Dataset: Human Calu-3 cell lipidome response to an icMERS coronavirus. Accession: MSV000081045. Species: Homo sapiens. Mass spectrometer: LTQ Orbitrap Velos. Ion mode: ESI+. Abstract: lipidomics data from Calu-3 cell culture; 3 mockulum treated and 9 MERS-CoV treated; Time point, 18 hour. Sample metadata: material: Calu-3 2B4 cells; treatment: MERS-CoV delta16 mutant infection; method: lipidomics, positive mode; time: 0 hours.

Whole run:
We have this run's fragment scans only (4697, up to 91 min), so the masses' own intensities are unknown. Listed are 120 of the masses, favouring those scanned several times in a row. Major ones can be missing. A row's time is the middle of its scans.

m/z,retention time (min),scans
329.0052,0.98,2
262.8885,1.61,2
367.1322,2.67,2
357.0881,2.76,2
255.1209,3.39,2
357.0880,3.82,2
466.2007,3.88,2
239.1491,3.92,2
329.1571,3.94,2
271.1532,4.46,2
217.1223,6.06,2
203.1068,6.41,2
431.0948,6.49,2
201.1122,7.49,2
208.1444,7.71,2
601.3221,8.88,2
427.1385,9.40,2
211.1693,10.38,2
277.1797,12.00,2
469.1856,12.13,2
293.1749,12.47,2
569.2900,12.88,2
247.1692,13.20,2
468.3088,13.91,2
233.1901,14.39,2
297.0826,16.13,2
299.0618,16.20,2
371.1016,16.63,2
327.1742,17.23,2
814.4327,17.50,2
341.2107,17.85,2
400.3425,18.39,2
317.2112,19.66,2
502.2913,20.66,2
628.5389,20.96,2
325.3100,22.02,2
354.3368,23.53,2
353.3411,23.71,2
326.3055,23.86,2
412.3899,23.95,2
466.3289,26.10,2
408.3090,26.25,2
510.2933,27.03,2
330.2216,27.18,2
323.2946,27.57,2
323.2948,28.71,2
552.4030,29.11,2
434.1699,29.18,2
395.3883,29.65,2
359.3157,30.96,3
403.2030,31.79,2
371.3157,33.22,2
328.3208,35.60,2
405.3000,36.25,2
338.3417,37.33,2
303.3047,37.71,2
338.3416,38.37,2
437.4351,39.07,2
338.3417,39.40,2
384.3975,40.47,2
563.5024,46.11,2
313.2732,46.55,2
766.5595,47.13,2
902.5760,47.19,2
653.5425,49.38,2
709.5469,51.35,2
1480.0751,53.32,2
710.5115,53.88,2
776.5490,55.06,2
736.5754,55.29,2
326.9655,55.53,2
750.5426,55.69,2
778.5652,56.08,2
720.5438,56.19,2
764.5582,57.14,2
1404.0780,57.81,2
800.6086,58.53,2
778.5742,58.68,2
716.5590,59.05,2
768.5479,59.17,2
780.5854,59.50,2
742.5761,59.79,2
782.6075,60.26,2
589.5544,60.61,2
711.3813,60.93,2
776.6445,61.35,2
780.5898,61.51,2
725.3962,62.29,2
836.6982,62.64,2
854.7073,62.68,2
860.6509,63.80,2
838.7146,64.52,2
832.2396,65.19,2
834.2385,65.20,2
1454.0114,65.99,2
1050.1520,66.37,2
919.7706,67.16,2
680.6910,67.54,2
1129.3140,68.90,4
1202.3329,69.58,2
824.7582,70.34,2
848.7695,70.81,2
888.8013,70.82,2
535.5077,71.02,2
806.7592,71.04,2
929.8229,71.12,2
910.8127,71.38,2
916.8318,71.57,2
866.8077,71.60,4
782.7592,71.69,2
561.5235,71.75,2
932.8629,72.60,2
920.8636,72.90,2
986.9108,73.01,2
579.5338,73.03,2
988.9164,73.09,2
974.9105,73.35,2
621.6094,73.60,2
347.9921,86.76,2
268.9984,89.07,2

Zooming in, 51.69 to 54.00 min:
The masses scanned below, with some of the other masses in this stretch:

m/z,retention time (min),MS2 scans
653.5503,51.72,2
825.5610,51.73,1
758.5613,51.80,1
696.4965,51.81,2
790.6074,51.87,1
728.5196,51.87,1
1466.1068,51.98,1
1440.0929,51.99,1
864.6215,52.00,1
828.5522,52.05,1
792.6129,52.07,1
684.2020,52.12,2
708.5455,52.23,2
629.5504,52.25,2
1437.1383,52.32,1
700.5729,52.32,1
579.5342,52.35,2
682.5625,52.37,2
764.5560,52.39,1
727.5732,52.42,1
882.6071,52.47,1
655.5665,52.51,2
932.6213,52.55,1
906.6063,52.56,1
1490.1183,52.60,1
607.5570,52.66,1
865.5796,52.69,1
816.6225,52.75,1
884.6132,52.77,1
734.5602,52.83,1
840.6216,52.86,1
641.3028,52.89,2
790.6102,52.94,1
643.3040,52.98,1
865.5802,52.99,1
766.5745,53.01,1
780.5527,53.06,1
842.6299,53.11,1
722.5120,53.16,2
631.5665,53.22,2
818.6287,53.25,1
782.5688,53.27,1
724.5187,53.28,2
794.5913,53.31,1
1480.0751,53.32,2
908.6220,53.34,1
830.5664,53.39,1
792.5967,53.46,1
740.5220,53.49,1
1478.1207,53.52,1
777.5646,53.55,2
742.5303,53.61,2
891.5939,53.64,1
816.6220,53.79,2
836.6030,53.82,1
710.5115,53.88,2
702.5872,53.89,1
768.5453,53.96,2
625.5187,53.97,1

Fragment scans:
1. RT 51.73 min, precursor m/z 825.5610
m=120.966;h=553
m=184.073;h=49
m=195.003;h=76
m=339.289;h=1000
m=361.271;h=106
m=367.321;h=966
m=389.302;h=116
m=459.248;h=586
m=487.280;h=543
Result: Best ion formula, uncertain: C44H83NaO10P+.
Assigned peaks: 487.280 = C23H45NaO7P+; 459.248 = C21H41NaO7P+; 389.302 = C23H42NaO3+; 367.321 = C23H43O3+; 361.271 = C21H38NaO3+; 339.289 = C21H39O3+; 195.003 = C3H9NaO6P+

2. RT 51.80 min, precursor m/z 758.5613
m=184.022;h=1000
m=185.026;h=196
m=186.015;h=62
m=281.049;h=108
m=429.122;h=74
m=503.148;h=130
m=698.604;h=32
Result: Best ion formula, uncertain: C42H79NO8P+. The selected precursor is its M+2 isotope peak.

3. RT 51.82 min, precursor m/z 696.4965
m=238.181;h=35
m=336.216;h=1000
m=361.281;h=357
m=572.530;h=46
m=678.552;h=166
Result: Ion C39H71NO7P+, likely [M+H]+ of C39H70NO7P; structure open. Likely class: Glycerophospholipids. This scan alone may not settle the call.
Assigned peaks: 336.216 = C19H30NO4+

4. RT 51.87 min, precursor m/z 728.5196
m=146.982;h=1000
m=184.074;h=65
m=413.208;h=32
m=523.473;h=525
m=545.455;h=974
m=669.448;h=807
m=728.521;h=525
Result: Ion C38H76NNaO8P+, likely [M+Na]+ of C38H76NO8P; structure open. Likely class: Glycerophospholipids.
Assigned peaks: 728.521 = precursor; 669.448 = C35H67NaO8P+ loss of C3H9N; 523.473 = C33H63O4+; 146.982 = C2H5NaO4P+

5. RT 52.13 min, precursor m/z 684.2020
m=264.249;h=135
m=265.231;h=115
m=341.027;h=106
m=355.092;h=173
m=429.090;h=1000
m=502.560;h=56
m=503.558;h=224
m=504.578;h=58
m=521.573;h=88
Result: Reads as siloxane background ion. This scan alone may not settle the call.

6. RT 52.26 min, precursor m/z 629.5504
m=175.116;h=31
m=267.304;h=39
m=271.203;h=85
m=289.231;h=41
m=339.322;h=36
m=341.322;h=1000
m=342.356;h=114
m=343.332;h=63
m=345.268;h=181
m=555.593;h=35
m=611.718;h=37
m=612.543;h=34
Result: Best ion formula, uncertain: C41H73O4+.
Assigned peaks: 341.322 = C25H41+

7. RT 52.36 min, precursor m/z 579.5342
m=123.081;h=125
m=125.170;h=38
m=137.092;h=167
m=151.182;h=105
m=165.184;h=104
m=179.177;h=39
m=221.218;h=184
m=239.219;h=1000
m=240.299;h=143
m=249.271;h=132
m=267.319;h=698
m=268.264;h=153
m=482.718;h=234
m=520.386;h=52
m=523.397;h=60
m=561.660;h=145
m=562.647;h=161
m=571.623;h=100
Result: Ion formula C37H71O4+; adduct and structure open. This scan alone may not settle the call.

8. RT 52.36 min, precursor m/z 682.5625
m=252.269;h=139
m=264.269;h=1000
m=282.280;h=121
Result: Likely the lipid HexCer 34:1;O2 (C40H77NO8, [M+H-H2O]+).
Assigned peaks: 282.280 = C18H36NO+; 264.269 = C18H34N+; 252.269 = C17H34N+

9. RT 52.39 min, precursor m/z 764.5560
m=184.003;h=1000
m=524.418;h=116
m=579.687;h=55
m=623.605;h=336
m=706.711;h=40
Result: Tentatively the lipid PC O-36:6 (C44H78NO7P, [M+H]+). This scan alone may not settle the call.

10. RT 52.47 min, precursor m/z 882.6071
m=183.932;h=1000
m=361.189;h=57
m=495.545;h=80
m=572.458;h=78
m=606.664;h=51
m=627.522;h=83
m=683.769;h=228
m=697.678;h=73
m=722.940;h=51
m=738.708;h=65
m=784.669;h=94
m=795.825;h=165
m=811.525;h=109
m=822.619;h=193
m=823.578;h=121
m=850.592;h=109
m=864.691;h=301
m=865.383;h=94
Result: Best ion formula, uncertain: C45H89NO13P+. This ion alone may not settle the call. Some main peaks are unassigned, so the spectrum may be mixed.

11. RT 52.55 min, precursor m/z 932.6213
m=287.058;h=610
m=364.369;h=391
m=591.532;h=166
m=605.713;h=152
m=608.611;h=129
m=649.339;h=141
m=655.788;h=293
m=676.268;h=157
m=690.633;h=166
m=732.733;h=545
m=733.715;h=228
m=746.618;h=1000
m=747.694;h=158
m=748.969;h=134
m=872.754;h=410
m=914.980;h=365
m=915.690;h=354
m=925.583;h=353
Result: Best ion formula, uncertain: C49H91NO13P+. This scan alone may not settle the call. Some main peaks are unassigned, so the spectrum may be mixed.

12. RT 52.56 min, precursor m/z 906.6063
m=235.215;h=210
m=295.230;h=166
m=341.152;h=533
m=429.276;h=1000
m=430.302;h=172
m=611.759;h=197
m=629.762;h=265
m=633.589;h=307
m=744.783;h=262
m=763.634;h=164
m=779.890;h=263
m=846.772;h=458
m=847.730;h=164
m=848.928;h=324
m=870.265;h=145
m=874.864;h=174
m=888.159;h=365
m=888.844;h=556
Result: Tentatively the lipid PI 38:3 (C47H85O13P, [M+NH4]+).

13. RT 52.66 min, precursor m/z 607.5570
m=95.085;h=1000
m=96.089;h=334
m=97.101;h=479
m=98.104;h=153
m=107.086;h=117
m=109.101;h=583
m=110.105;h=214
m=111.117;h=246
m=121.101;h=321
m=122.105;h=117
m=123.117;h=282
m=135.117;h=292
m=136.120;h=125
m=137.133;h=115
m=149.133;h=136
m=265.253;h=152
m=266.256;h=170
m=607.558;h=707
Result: Best ion formula, uncertain: C39H73O4+.

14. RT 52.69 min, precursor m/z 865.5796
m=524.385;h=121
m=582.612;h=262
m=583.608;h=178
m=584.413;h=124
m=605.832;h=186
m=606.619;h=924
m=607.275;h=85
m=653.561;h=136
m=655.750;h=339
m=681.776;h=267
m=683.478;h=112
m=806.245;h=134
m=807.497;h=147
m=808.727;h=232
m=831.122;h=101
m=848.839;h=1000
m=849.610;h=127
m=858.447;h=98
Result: Best ion formula, uncertain: C45H86O13P+. This ion alone may not settle the call. Some main peaks are unassigned, so the spectrum may be mixed.

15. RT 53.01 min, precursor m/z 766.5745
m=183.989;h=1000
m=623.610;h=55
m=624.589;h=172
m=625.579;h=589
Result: Best ion formula, uncertain: C44H81NO7P+.

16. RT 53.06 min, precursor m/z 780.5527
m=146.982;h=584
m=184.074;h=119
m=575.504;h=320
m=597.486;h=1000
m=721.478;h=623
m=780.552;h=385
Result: Ion C42H80NNaO8P+, likely [M+Na]+ of C42H80NO8P; structure open. Likely class: Glycerophospholipids.
Assigned peaks: 780.552 = precursor; 721.478 = C39H71NaO8P+ loss of C3H9N; 575.504 = C37H67O4+; 146.982 = C2H5NaO4P+

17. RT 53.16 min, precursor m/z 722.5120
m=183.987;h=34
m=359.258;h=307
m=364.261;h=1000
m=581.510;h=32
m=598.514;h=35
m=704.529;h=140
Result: Ion C41H73NO7P+, likely [M+H]+ of C41H72NO7P; structure open. Likely class: Glycerophospholipids.
Assigned peaks: 364.261 = C18H39NO4P+; 359.258 = C23H35O3+

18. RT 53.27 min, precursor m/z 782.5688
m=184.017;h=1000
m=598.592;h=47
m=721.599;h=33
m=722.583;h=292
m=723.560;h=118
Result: Best ion formula, uncertain: C44H81NO8P+.

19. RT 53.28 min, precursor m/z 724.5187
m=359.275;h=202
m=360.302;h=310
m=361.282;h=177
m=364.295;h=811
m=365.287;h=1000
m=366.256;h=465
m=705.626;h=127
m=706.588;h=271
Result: Best ion formula, uncertain: C41H73NO7P+. The selected precursor is its M+2 isotope peak.

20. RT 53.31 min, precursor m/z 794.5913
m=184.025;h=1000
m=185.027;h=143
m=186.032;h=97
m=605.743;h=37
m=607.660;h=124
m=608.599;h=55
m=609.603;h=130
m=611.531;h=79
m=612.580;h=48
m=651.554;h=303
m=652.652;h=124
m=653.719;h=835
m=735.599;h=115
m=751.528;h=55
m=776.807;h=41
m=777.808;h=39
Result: Best ion formula, uncertain: C42H85NO10P+. This scan alone may not settle the call.
Assigned peaks: 651.554 = C40H75O6+; 608.599 = C39H78NO3+; 184.025 = C7H6NO5+

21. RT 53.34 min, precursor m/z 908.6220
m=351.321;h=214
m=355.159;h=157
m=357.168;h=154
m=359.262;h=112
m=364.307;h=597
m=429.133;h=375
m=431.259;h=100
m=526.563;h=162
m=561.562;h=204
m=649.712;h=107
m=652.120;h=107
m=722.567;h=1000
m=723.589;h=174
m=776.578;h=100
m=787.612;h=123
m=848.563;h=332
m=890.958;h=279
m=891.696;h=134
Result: Best ion formula, uncertain: C47H91NO13P+.
Assigned peaks: 848.563 = C44H83NO12P+ loss of C3H8O; 776.578 = C42H83NO9P+; 723.589 = C40H84O8P+; 722.567 = C39H81NO8P+; 561.562 = C38H73O2+; 431.259 = C29H35O3+; 364.307 = C19H42NO5+; 359.262 = C26H33N+•; 357.168 = C14H30O8P+; 355.159 = C14H27O10+

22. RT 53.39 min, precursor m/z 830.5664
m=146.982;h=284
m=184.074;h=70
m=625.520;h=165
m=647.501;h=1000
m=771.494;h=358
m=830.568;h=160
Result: Ion C46H82NNaO8P+, likely [M+Na]+ of C46H82NO8P; structure open. Likely class: Glycerophospholipids.
Assigned peaks: 830.568 = precursor; 771.494 = C43H73NaO8P+ loss of C3H9N; 146.982 = C2H5NaO4P+

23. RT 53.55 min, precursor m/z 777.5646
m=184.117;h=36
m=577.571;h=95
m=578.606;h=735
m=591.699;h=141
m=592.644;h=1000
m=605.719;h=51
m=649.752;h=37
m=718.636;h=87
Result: Best ion formula, uncertain: C42H82O10P+. This ion alone may not settle the call. Some main peaks are unassigned, so the spectrum may be mixed.

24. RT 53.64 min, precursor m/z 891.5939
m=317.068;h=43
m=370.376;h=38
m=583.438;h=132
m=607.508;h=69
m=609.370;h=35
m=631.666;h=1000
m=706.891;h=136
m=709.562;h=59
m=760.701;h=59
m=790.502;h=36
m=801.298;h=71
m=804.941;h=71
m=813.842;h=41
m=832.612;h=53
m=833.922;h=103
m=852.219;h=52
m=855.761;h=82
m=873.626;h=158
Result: Best ion formula, uncertain: C47H88O13P+. This ion alone may not settle the call. Some main peaks are unassigned, so the spectrum may be mixed.

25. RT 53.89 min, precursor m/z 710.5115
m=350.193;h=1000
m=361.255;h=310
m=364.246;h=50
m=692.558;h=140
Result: Ion formula C40H73NO7P+; adduct and structure open. This scan alone may not settle the call.

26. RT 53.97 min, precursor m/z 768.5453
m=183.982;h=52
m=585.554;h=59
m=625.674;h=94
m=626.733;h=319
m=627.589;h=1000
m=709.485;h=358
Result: Ion formula C43H77NO8P+; adduct and structure open. The selected precursor is its M+2 isotope peak.

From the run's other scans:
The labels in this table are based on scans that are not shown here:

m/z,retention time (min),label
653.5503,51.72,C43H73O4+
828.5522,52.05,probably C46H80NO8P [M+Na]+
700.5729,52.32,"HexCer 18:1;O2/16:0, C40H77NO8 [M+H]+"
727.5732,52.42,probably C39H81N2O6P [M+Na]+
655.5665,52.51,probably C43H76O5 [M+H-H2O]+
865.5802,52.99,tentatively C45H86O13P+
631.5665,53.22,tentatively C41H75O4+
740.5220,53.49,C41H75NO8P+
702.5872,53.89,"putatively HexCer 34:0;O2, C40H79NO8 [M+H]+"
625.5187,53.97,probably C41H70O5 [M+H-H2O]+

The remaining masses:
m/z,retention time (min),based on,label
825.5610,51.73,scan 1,tentatively C44H83NaO10P+
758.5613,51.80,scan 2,perhaps an isotope peak of C42H79NO8P+
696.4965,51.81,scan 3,probably C39H70NO7P [M+H]+
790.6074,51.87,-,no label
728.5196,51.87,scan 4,probably C38H76NO8P [M+Na]+
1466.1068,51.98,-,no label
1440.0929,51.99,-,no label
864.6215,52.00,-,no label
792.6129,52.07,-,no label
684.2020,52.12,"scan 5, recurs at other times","probably a siloxane background ion (perhaps background, or a peak's tail)"
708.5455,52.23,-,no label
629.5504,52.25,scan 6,tentatively C41H73O4+
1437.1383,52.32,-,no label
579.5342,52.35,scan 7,probably C37H71O4+
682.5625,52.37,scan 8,"likely HexCer 34:1;O2, C40H77NO8 [M+H-H2O]+"
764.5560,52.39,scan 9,"tentatively PC O-36:6, C44H78NO7P [M+H]+"
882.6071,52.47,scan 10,tentatively C45H89NO13P+ (the spectrum may be mixed)
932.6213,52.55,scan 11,tentatively C49H91NO13P+ (the spectrum may be mixed)
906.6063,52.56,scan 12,"tentatively PI 38:3, C47H85O13P [M+NH4]+"
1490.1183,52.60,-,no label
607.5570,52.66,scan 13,perhaps an isotope peak of C39H73O4+
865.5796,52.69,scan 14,tentatively C45H86O13P+ (the spectrum may be mixed)
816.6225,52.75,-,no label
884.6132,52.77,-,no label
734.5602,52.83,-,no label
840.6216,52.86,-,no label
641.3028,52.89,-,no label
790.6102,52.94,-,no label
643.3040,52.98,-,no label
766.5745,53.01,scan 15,tentatively C44H81NO7P+
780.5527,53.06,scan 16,probably C42H80NO8P [M+Na]+
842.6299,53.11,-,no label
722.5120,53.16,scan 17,probably C41H72NO7P [M+H]+
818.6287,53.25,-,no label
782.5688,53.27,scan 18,tentatively C44H81NO8P+
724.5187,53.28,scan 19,perhaps an isotope peak of C41H73NO7P+
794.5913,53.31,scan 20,tentatively C42H85NO10P+
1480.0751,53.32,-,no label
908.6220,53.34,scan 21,tentatively C47H91NO13P+
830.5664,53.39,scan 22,probably C46H82NO8P [M+Na]+
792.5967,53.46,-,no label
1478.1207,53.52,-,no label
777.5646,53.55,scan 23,tentatively C42H82O10P+ (the spectrum may be mixed)
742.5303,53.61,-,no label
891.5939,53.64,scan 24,tentatively C47H88O13P+ (the spectrum may be mixed)
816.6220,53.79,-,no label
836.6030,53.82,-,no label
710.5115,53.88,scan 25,probably C40H73NO7P+
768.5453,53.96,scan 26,perhaps an isotope peak of C43H77NO8P+